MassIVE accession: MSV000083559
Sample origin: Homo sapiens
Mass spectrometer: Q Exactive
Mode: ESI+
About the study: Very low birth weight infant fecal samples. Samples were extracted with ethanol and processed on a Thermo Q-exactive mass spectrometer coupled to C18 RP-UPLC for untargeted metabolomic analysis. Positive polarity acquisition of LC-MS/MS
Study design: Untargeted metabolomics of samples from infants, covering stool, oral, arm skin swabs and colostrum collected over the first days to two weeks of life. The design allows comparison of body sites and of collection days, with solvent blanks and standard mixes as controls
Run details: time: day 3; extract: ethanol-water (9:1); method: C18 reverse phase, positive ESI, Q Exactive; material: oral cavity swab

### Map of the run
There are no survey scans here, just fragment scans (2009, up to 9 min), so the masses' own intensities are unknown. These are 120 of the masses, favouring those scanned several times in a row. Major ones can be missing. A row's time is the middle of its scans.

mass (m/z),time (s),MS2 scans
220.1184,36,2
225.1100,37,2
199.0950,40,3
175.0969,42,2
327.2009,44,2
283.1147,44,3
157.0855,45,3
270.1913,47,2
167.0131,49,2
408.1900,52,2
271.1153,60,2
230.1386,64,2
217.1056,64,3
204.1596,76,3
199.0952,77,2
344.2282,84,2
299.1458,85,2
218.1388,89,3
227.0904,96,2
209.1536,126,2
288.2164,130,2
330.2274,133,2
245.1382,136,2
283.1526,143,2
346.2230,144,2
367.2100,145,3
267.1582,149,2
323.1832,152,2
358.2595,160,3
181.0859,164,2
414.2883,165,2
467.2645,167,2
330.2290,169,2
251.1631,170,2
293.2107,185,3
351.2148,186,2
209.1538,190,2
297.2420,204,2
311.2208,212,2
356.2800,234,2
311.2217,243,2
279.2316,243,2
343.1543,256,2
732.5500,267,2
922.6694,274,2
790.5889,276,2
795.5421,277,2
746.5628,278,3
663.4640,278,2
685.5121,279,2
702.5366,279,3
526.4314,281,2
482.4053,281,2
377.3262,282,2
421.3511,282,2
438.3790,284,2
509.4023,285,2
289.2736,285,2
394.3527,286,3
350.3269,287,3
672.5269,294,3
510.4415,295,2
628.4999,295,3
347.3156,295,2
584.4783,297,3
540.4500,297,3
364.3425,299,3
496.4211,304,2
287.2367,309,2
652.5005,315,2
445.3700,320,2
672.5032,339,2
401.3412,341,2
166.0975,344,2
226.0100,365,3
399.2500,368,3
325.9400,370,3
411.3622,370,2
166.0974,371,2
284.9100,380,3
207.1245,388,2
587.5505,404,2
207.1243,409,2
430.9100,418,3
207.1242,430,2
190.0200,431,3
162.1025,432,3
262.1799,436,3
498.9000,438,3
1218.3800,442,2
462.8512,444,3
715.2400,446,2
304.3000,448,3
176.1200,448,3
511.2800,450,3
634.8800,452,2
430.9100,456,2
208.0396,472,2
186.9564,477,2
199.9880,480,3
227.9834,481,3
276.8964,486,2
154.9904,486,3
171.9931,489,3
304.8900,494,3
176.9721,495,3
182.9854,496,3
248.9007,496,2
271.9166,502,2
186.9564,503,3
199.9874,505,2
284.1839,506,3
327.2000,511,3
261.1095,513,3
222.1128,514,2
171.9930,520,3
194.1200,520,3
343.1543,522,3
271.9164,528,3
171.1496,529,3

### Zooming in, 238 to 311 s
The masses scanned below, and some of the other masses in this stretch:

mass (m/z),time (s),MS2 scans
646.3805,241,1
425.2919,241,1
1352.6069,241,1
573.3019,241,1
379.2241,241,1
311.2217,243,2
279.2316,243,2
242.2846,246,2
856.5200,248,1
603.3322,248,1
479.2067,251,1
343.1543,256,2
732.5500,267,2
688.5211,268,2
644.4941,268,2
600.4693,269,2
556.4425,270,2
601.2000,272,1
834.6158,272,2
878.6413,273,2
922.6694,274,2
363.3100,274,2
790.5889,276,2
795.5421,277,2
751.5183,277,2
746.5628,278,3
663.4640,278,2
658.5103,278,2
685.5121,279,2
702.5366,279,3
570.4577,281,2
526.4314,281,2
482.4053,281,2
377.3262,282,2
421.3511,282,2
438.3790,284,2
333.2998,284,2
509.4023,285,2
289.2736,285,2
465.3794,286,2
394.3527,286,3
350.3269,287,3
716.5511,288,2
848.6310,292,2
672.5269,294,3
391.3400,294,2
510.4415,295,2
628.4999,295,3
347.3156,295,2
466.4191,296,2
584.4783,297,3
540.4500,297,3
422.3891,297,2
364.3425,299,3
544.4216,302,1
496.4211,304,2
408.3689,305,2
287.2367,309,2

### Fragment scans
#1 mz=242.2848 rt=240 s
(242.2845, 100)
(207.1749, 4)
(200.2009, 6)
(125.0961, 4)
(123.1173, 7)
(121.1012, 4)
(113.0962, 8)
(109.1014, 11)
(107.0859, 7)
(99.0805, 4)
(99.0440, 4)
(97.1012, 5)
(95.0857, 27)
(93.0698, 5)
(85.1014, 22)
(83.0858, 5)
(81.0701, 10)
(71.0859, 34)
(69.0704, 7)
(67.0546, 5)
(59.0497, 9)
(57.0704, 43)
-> The ion is C16H36N+. A better scan would help confirm this. (p = 0.96).
Peak formulas, by exact mass: 57.0704: C4H9+; 69.0704: C5H9+; 71.0859: C5H11+; 83.0858: C6H11+; 85.1014: C6H13+; 97.1012: C7H13+; 242.2845: C16H36N+ precursor

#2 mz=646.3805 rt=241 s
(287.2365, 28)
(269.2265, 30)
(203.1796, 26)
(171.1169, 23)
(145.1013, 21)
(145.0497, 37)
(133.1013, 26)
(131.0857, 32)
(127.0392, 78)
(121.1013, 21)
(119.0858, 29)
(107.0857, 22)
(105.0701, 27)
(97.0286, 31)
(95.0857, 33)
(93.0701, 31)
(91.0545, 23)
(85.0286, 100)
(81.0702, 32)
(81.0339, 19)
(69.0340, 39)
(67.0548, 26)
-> Best ion formula, uncertain: C32H56NO12+. (p = 0.70).
Peak formulas, by exact mass: 67.0548: C5H7+; 69.0340: C4H5O+; 81.0339: C5H5O+; 81.0702: C6H9+; 85.0286: C4H5O2+; 91.0545: C7H7+; 93.0701: C7H9+; 95.0857: C7H11+; 97.0286: C5H5O2+; 105.0701: C8H9+; 107.0857: C8H11+; 119.0858: C9H11+; 121.1013: C9H13+; 127.0392: C6H7O3+; 131.0857: C10H11+; 133.1013: C10H13+; 145.0497: C6H9O4+; 145.1013: C11H13+; 171.1169: C13H15+; 203.1796: C15H23+; 269.2265: C20H29+; 287.2365: C20H31O+
Ranked candidates for C32H52O12 [M+NH4]+: CCCCCC=CCC=CCC=CCC=CCCCC(=O)OC1C(CO)OC(OC2(CO)OC(CO)C(O)C2O)C(O)C1O 0.07; CCCCCC=CCC=CCC=CCC=CCCCC(=O)OCC1(OC2OC(CO)C(O)C(O)C2O)OC(CO)C(O)C1O 0.04; other 0.89

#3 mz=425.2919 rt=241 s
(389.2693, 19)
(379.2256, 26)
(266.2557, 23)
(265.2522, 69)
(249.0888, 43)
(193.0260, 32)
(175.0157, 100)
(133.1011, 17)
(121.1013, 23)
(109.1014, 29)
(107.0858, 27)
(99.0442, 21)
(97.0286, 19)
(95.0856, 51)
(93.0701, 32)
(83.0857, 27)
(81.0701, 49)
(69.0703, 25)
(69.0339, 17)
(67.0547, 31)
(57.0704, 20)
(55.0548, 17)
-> Best ion formula, uncertain: C24H41O6+. A better scan would help confirm this. (p = 0.62).
Peak formulas, by exact mass: 55.0548: C4H7+; 57.0704: C4H9+; 67.0547: C5H7+; 69.0339: C4H5O+; 69.0703: C5H9+; 81.0701: C6H9+; 83.0857: C6H11+; 93.0701: C7H9+; 95.0856: C7H11+; 97.0286: C5H5O2+; 99.0442: C5H7O2+; 107.0858: C8H11+; 109.1014: C8H13+; 121.1013: C9H13+; 133.1011: C10H13+; 265.2522: C18H33O+; 389.2693: C24H37O4+ loss of 2 H2O

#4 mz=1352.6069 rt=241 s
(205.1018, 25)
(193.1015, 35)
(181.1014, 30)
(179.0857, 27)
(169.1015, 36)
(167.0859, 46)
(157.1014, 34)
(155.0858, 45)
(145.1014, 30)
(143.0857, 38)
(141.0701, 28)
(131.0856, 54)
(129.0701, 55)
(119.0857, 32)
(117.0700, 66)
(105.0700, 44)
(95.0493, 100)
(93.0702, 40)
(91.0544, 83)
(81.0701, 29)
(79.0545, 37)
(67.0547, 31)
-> Fragments with one fitting formula: 169.1015 C13H13+, 157.1014 C12H13+, 155.0858 C12H11+, 145.1014 C11H13+, 143.0857 C11H11+, 141.0701 C11H9+, 131.0856 C10H11+, 129.0701 C10H9+, 119.0857 C9H11+, 117.0700 C9H9+, 105.0700 C8H9+, 95.0493 C6H7O+, 93.0702 C7H9+, 91.0544 C7H7+, 81.0701 C6H9+, 79.0545 C6H7+, 67.0547 C5H7+. Often a marker: 91.0544 (benzyl or tropylium); isomers are possible. No confident formula. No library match.

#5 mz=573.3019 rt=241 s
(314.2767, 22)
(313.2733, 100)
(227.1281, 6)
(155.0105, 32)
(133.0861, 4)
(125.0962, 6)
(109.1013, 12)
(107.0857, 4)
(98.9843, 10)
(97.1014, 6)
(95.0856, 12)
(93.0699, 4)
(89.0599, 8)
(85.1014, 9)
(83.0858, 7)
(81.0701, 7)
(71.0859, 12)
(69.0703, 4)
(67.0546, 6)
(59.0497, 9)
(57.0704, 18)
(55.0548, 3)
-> Likely the lipid LPI 16:0 (C25H49O12P, [M+H]+). (p = 0.76).
Peak formulas, by exact mass: 57.0704: C4H9+; 59.0497: C3H7O+; 67.0546: C5H7+; 69.0703: C5H9+; 71.0859: C5H11+; 81.0701: C6H9+; 83.0858: C6H11+; 85.1014: C6H13+; 89.0599: C4H9O2+; 95.0856: C7H11+; 97.1014: C7H13+; 98.9843: H4O4P+; 109.1013: C8H13+; 125.0962: C8H13O+; 155.0105: C3H8O5P+; 227.1281: C12H19O4+; 313.2733: C19H37O3+

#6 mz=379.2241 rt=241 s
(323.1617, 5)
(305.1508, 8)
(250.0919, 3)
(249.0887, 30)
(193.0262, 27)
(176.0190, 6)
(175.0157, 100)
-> Ranked ion formulas (unconfirmed): C18H36O6P+, score 0.65; C23H32NaO3+, score 0.10. The first would be C18H35O6P as [M+H]+. If C18H36O6P+: fragment formulas: 323.1617 C14H28O6P+, 305.1508 C14H26O5P+, 249.0887 C10H18O5P+, 193.0262 C6H10O5P+, 175.0157 C6H8O4P+. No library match.

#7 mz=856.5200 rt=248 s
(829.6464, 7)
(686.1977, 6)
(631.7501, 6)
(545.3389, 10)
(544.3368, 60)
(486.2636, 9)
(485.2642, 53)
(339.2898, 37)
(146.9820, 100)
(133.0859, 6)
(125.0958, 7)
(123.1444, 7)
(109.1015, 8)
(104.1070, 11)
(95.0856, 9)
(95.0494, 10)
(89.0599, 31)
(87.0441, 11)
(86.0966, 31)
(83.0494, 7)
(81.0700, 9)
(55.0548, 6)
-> Fragments with one fitting formula: 133.0859 C6H13O3+, 109.1015 C8H13+, 104.1070 C5H14NO+, 95.0856 C7H11+, 95.0494 C6H7O+, 89.0599 C4H9O2+, 87.0441 C4H7O2+, 86.0966 C5H12N+, 83.0494 C5H7O+, 81.0700 C6H9+, 55.0548 C4H7+. Often a marker: 89.0599 (polyethylene glycol unit), 86.0966 (leucine or isoleucine immonium); isomers are possible. No confident formula. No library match.

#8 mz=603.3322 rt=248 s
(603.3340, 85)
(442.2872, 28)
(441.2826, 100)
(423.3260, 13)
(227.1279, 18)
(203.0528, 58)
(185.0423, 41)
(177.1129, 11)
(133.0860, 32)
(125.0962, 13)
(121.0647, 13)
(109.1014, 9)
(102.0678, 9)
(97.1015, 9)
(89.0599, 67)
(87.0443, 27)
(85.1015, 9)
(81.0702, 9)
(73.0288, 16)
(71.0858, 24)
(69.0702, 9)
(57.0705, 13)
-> C28H52NaO12+; most likely C28H52O12 as [M+Na]+. No structure assigned. This ion alone may not settle the call. (p = 0.89).
Peak formulas, by exact mass: 57.0705: C4H9+; 69.0702: C5H9+; 71.0858: C5H11+; 73.0288: C3H5O2+; 81.0702: C6H9+; 85.1015: C6H13+; 87.0443: C4H7O2+; 89.0599: C4H9O2+; 97.1015: C7H13+; 109.1014: C8H13+; 121.0647: C8H9O+; 125.0962: C8H13O+; 133.0860: C6H13O3+; 177.1129: C8H17O4+; 185.0423: C6H10NaO5+; 203.0528: C6H12NaO6+; 227.1279: C12H19O4+; 441.2826: C22H42NaO7+; 603.3340: C28H52NaO12+ precursor

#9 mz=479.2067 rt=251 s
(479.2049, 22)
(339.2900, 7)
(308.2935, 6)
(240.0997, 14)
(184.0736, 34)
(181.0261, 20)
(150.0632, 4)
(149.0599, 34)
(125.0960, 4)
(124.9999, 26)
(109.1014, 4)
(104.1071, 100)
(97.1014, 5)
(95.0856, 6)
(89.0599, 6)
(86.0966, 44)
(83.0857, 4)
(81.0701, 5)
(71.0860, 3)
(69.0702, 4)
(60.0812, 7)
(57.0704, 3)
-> Fragments with one fitting formula: 104.1071 C5H14NO+, 95.0856 C7H11+, 89.0599 C4H9O2+, 86.0966 C5H12N+, 81.0701 C6H9+, 60.0812 C3H10N+. Often a marker: 104.1071 (choline); isomers are possible. No confident formula. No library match.

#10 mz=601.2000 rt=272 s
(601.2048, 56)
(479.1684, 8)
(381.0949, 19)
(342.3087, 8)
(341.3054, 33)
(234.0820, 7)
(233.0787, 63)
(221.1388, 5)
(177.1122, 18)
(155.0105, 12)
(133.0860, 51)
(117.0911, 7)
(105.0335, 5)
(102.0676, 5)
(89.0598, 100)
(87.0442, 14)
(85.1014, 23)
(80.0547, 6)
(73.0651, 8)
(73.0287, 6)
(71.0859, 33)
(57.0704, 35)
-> Fragments with one fitting formula: 133.0860 C6H13O3+, 117.0911 C6H13O2+, 89.0598 C4H9O2+, 87.0442 C4H7O2+, 85.1014 C6H13+, 73.0651 C4H9O+, 73.0287 C3H5O2+, 71.0859 C5H11+, 57.0704 C4H9+. Often a marker: 133.0860 (polyethylene glycol unit), 89.0598 (polyethylene glycol unit); isomers are possible. Ranked ion formulas (unconfirmed): C27H34N2NaO12+, score 0.17. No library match.

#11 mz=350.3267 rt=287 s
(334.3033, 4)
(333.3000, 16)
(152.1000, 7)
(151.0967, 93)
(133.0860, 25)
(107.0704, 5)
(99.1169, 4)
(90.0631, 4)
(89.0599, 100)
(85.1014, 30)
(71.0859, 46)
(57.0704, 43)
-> Tentatively 2-[2-(2-tridecoxyethoxy)ethoxy]ethanol, CCCCCCCCCCCCCOCCOCCOCCO or a related isomer (C19H40O4, [M+NH4]+). (p = 0.59). Class: Organooxygen compounds.
Peak formulas, by exact mass: 57.0704: C4H9+; 71.0859: C5H11+; 85.1014: C6H13+; 99.1169: C7H15+; 107.0704: C4H11O3+; 151.0967: C6H15O4+; 333.3000: C19H41O4+ loss of NH3

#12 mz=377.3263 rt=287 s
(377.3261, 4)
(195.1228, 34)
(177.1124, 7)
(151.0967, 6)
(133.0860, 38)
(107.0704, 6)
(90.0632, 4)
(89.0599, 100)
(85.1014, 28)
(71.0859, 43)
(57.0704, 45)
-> The ion is C21H45O5+. (p = 1.00). Class: Organooxygen compounds.
Peak formulas, by exact mass: 57.0704: C4H9+; 71.0859: C5H11+; 85.1014: C6H13+; 107.0704: C4H11O3+; 151.0967: C6H15O4+; 195.1228: C8H19O5+; 377.3261: C21H45O5+ precursor

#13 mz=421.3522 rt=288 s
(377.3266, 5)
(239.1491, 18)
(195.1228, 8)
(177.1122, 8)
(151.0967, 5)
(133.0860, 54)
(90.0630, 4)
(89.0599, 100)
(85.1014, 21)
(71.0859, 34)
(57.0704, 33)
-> C23H49O6+; most likely C23H48O6 as [M+H]+. No structure assigned. (p = 0.99). Class: Organooxygen compounds.
Peak formulas, by exact mass: 57.0704: C4H9+; 71.0859: C5H11+; 85.1014: C6H13+; 151.0967: C6H15O4+; 195.1228: C8H19O5+; 239.1491: C10H23O6+; 377.3266: C21H45O5+ loss of C2H4O
Ranked candidates for C23H48O6 [M+H]+: 2-[2-[2-[2-(2-tridecoxyethoxy)ethoxy]ethoxy]ethoxy]ethanol, CCCCCCCCCCCCCOCCOCCOCCOCCOCCO 0.48; other 0.52

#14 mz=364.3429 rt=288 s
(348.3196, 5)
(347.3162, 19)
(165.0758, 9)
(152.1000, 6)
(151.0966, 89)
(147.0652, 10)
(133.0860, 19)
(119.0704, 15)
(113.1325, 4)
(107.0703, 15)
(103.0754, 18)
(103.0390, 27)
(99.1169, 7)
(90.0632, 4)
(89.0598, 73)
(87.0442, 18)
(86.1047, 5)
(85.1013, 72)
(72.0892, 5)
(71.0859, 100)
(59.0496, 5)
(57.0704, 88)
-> C20H46NO4+; most likely C20H42O4 as [M+NH4]+. No structure assigned. (p = 0.99). Class: Organooxygen compounds.
Peak formulas, by exact mass: 57.0704: C4H9+; 59.0496: C3H7O+; 71.0859: C5H11+; 85.1013: C6H13+; 87.0442: C4H7O2+; 99.1169: C7H15+; 103.0390: C4H7O3+; 103.0754: C5H11O2+; 107.0703: C4H11O3+; 119.0704: C5H11O3+; 151.0966: C6H15O4+; 347.3162: C20H43O4+ loss of NH3
Ranked candidates for C20H42O4 [M+NH4]+: 2-[2-(2-tetradecoxyethoxy)ethoxy]ethanol, CCCCCCCCCCCCCCOCCOCCOCCO 0.44; other 0.56

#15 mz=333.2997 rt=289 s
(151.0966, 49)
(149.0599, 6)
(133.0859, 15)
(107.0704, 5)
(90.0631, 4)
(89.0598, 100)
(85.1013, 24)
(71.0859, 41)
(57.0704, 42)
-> Comes out with scan 11, and the two masses fit one molecule, C19H40O4, as [M+NH4]+ there and [M+H]+ here. That would make the ion C19H41O4+.
Peak formulas, by exact mass: 57.0704: C4H9+; 71.0859: C5H11+; 85.1013: C6H13+; 107.0704: C4H11O3+; 151.0966: C6H15O4+

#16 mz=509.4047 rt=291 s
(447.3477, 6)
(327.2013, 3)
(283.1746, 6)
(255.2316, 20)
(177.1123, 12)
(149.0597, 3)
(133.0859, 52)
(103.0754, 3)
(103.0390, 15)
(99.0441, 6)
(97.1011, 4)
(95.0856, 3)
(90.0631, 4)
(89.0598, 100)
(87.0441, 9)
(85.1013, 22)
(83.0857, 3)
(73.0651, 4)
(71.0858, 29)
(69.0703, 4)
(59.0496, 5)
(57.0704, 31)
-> C27H57O8+; most likely C27H56O8 as [M+H]+. No structure assigned. (p = 0.96). Class: Organooxygen compounds.
Peak formulas, by exact mass: 57.0704: C4H9+; 59.0496: C3H7O+; 69.0703: C5H9+; 71.0858: C5H11+; 73.0651: C4H9O+; 85.1013: C6H13+; 87.0441: C4H7O2+; 97.1011: C7H13+; 99.0441: C5H7O2+; 103.0390: C4H7O3+; 255.2316: C16H31O2+; 283.1746: C12H27O7+

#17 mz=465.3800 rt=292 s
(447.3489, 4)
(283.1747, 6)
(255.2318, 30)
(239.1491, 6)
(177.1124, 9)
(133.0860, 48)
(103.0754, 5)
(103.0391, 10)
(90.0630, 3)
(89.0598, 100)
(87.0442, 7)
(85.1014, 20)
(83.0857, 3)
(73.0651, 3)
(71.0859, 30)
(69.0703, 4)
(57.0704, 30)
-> C25H53O7+; most likely C25H52O7 as [M+H]+. No structure assigned. (p = 0.95). Class: Organooxygen compounds.
Peak formulas, by exact mass: 57.0704: C4H9+; 69.0703: C5H9+; 71.0859: C5H11+; 85.1014: C6H13+; 87.0442: C4H7O2+; 103.0391: C4H7O3+; 103.0754: C5H11O2+; 239.1491: C10H23O6+; 255.2318: C16H31O2+; 283.1747: C12H27O7+

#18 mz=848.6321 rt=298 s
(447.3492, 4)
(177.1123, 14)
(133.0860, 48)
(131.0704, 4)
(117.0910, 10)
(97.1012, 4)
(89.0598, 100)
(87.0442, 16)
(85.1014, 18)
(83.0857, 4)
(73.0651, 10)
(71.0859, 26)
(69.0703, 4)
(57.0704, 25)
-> C42H90NO15+; most likely C42H86O15 as [M+NH4]+. No structure assigned. (p = 0.96). Class: Organooxygen compounds.
Peak formulas, by exact mass: 57.0704: C4H9+; 71.0859: C5H11+; 73.0651: C4H9O+; 83.0857: C6H11+; 85.1014: C6H13+; 87.0442: C4H7O2+; 89.0598: C4H9O2+; 97.1012: C7H13+; 117.0910: C6H13O2+; 131.0704: C6H11O3+; 133.0860: C6H13O3+; 177.1123: C8H17O4+

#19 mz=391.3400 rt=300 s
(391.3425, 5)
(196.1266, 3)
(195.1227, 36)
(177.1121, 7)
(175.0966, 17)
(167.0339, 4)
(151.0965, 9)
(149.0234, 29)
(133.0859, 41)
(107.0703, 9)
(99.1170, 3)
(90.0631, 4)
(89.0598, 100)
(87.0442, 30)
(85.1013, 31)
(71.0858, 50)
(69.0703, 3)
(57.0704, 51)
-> The ion is C22H47O5+. (p = 1.00). Class: Organooxygen compounds.
Peak formulas, by exact mass: 57.0704: C4H9+; 71.0858: C5H11+; 85.1013: C6H13+; 87.0442: C4H7O2+; 107.0703: C4H11O3+; 151.0965: C6H15O4+; 175.0966: C8H15O4+; 195.1227: C8H19O5+; 391.3425: C22H47O5+ precursor

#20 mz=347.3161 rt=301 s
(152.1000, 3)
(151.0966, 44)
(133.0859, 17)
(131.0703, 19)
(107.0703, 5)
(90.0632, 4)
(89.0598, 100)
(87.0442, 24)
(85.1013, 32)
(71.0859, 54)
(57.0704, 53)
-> This mass peaks at the same time as that of scan 14, and together they fit one molecule, C20H42O4, as [M+NH4]+ there and [M+H]+ here. Tentatively 2-[2-(2-tetradecoxyethoxy)ethoxy]ethanol, CCCCCCCCCCCCCCOCCOCCOCCO or a related isomer (C20H42O4, [M+H]+). (p = 0.70). Class: Organooxygen compounds.
Peak formulas, by exact mass: 57.0704: C4H9+; 71.0859: C5H11+; 85.1013: C6H13+; 87.0442: C4H7O2+; 107.0703: C4H11O3+; 131.0703: C6H11O3+; 151.0966: C6H15O4+

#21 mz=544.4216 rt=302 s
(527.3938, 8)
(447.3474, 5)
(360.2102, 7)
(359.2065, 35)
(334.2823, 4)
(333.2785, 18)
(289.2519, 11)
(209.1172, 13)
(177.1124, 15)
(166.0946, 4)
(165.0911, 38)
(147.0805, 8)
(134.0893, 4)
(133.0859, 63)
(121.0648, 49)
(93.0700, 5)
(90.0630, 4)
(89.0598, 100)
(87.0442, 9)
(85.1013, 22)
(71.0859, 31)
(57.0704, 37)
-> C30H58NO7+; most likely C30H54O7 as [M+NH4]+. No structure assigned. (p = 1.00). Class: Benzene and substituted derivatives.
Peak formulas, by exact mass: 57.0704: C4H9+; 71.0859: C5H11+; 85.1013: C6H13+; 87.0442: C4H7O2+; 93.0700: C7H9+; 121.0648: C8H9O+; 147.0805: C10H11O+; 165.0911: C10H13O2+; 209.1172: C12H17O3+; 289.2519: C20H33O+; 359.2065: C18H31O7+; 447.3474: C28H47O4+; 527.3938: C30H55O7+ loss of NH3

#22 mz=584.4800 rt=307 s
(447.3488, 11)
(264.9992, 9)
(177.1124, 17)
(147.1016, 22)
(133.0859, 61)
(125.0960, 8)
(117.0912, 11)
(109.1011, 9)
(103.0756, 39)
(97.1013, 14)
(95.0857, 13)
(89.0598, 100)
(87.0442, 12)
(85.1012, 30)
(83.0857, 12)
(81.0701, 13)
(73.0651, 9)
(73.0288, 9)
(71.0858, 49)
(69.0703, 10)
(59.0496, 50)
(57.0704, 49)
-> Fragments with one fitting formula: 147.1016 C7H15O3+, 133.0859 C6H13O3+, 117.0912 C6H13O2+, 109.1011 C8H13+, 103.0756 C5H11O2+, 97.1013 C7H13+, 95.0857 C7H11+, 89.0598 C4H9O2+, 87.0442 C4H7O2+, 85.1012 C6H13+, 83.0857 C6H11+, 81.0701 C6H9+, 73.0651 C4H9O+, 73.0288 C3H5O2+, 71.0858 C5H11+, 69.0703 C5H9+, 59.0496 C3H7O+, 57.0704 C4H9+. Often a marker: 133.0859 (polyethylene glycol unit), 89.0598 (polyethylene glycol unit); isomers are possible. No confident formula. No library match.

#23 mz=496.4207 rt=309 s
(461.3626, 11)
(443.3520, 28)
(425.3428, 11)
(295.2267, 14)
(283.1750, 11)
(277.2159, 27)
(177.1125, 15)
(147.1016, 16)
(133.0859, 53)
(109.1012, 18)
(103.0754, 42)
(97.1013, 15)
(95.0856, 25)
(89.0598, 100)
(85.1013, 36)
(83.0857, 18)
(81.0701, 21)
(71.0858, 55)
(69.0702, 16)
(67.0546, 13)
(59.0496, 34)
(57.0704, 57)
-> Tentatively 3,6,9,12,15,18-Hexaoxadotriacontan-1-ol, CCCCCCCCCCCCCCOCCOCCOCCOCCOCCOCCO or a related isomer (C26H54O7, [M+NH4]+). (p = 0.62). Class: Organooxygen compounds.
Peak formulas, by exact mass: 57.0704: C4H9+; 59.0496: C3H7O+; 67.0546: C5H7+; 69.0702: C5H9+; 71.0858: C5H11+; 81.0701: C6H9+; 83.0857: C6H11+; 85.1013: C6H13+; 95.0856: C7H11+; 97.1013: C7H13+; 103.0754: C5H11O2+; 109.1012: C8H13+; 147.1016: C7H15O3+; 283.1750: C12H27O7+

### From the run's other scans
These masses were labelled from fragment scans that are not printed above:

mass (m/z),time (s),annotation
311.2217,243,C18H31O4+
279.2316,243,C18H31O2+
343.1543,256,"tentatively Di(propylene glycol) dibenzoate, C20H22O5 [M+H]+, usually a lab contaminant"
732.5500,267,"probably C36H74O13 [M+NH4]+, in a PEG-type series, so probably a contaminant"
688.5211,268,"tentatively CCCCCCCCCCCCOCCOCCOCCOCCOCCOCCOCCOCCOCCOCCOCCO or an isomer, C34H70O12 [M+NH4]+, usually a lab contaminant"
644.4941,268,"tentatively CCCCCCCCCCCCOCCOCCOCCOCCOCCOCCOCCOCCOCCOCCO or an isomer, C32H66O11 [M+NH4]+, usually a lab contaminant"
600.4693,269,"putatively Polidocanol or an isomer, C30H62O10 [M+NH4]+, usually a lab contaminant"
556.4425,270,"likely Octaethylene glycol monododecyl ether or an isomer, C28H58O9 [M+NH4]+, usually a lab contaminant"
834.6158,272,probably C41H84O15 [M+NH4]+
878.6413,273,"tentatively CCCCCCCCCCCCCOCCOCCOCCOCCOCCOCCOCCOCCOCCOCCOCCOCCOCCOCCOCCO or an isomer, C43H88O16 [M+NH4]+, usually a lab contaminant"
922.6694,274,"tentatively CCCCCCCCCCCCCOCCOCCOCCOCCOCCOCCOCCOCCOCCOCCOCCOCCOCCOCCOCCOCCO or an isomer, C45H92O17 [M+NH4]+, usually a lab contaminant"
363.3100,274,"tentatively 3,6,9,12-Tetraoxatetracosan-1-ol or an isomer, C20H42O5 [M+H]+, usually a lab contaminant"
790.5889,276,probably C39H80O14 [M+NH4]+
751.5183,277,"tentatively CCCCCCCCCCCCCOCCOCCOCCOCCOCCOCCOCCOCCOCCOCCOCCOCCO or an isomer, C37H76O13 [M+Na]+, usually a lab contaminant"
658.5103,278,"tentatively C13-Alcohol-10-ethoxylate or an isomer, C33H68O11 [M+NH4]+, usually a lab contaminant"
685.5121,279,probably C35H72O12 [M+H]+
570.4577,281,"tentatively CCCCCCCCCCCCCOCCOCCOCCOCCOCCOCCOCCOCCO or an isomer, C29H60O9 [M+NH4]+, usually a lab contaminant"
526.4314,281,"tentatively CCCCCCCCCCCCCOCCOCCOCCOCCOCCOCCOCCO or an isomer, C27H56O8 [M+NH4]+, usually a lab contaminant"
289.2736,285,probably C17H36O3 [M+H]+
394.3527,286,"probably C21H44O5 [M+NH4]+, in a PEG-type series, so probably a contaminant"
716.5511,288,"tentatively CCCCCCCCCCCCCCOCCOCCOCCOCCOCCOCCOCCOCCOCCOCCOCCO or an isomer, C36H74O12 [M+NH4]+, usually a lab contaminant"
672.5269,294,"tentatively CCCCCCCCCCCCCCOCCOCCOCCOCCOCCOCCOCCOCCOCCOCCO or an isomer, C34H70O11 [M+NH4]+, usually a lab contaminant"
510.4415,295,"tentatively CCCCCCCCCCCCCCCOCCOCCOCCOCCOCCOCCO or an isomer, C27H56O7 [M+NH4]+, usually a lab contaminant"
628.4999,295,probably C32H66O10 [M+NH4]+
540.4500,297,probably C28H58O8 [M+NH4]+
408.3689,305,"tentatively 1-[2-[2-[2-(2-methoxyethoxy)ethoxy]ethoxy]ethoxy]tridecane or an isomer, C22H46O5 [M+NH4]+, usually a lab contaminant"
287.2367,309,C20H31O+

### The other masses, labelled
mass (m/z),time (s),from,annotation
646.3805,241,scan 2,tentatively C32H56NO12+
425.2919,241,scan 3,tentatively C24H41O6+
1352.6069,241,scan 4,unassigned
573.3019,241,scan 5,"likely LPI 16:0, C25H49O12P [M+H]+"
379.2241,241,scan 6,unassigned
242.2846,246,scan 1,probably C16H36N+
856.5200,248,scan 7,unassigned
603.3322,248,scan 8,probably C28H52O12 [M+Na]+
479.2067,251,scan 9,unassigned
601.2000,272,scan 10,unassigned
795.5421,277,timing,probably [M+Na]+ of the molecule that gives 790.5889 (C39H80O14)
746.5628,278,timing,"probably [M+NH4]+ of the molecule that gives 751.5183 (C37H76O13), usually a lab contaminant"
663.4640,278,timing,"probably [M+Na]+ of the molecule that gives 658.5103 (tentatively C13-Alcohol-10-ethoxylate or an isomer), usually a lab contaminant"
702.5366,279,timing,probably [M+NH4]+ of the molecule that gives 685.5121 (C35H72O12)
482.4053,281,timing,probably [M+NH4]+ of the molecule that gives 465.3794 (C25H52O7)
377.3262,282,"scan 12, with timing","probably [M+H]+ of the molecule that gives 394.3527 (C21H44O5), in a PEG-type series, so probably a contaminant"
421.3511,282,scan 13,probably C23H48O6 [M+H]+
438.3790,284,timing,probably [M+NH4]+ of the molecule that gives 421.3511 (C23H48O6)
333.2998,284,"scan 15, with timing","probably [M+H]+ of the molecule that gives 350.3269 (tentatively 2-[2-(2-tridecoxyethoxy)ethoxy]ethanol or an isomer), usually a lab contaminant"
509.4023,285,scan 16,probably C27H56O8 [M+H]+
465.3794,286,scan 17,probably C25H52O7 [M+H]+
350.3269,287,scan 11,"tentatively 2-[2-(2-tridecoxyethoxy)ethoxy]ethanol or an isomer, C19H40O4 [M+NH4]+, usually a lab contaminant"
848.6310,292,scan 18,probably C42H86O15 [M+NH4]+
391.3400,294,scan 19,C22H47O5+
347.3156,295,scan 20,"tentatively 2-[2-(2-tetradecoxyethoxy)ethoxy]ethanol or an isomer, C20H42O4 [M+H]+, usually a lab contaminant"
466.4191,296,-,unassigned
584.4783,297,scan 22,unassigned
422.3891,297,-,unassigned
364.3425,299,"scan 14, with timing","probably [M+NH4]+ of the molecule that gives 347.3156 (tentatively 2-[2-(2-tetradecoxyethoxy)ethoxy]ethanol or an isomer), usually a lab contaminant"
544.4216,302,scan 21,"probably C30H54O7 [M+NH4]+, in a PEG-type series, so probably a contaminant"
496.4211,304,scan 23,"tentatively 3,6,9,12,15,18-Hexaoxadotriacontan-1-ol or an isomer, C26H54O7 [M+NH4]+, usually a lab contaminant"

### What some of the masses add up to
- At 276 s, 2 masses probably come from one molecule, C39H80O14: 790.5889 [M+NH4]+ and 795.5421 [M+Na]+.
- At 277 s, 2 masses probably come from one molecule, tentatively CCCCCCCCCCCCCOCCOCCOCCOCCOCCOCCOCCOCCOCCOCCOCCOCCO or an isomer (C37H76O13), usually a lab contaminant: 751.5183 [M+Na]+ and 746.5628 [M+NH4]+.
- At 278 s, 2 masses probably come from one molecule, tentatively C13-Alcohol-10-ethoxylate or an isomer (C33H68O11), usually a lab contaminant: 658.5103 [M+NH4]+ and 663.4640 [M+Na]+.
- At 279 s, 2 masses probably come from one molecule, C35H72O12: 685.5121 [M+H]+ and 702.5366 [M+NH4]+.
- At 282 s, 2 masses probably come from one molecule, C23H48O6: 421.3511 [M+H]+ and 438.3790 [M+NH4]+.
- At 286 s, 2 masses probably come from one molecule, C25H52O7: 465.3794 [M+H]+ and 482.4053 [M+NH4]+.
- At 286 s, 2 masses probably come from one molecule, C21H44O5, in a PEG-type series, so probably a contaminant: 394.3527 [M+NH4]+ and 377.3262 [M+H]+.
- At 287 s, 2 masses probably come from one molecule, tentatively 2-[2-(2-tridecoxyethoxy)ethoxy]ethanol or an isomer (C19H40O4), usually a lab contaminant: 350.3269 [M+NH4]+ and 333.2998 [M+H]+.
- At 295 s, 2 masses probably come from one molecule, tentatively 2-[2-(2-tetradecoxyethoxy)ethoxy]ethanol or an isomer (C20H42O4), usually a lab contaminant: 347.3156 [M+H]+ and 364.3425 [M+NH4]+.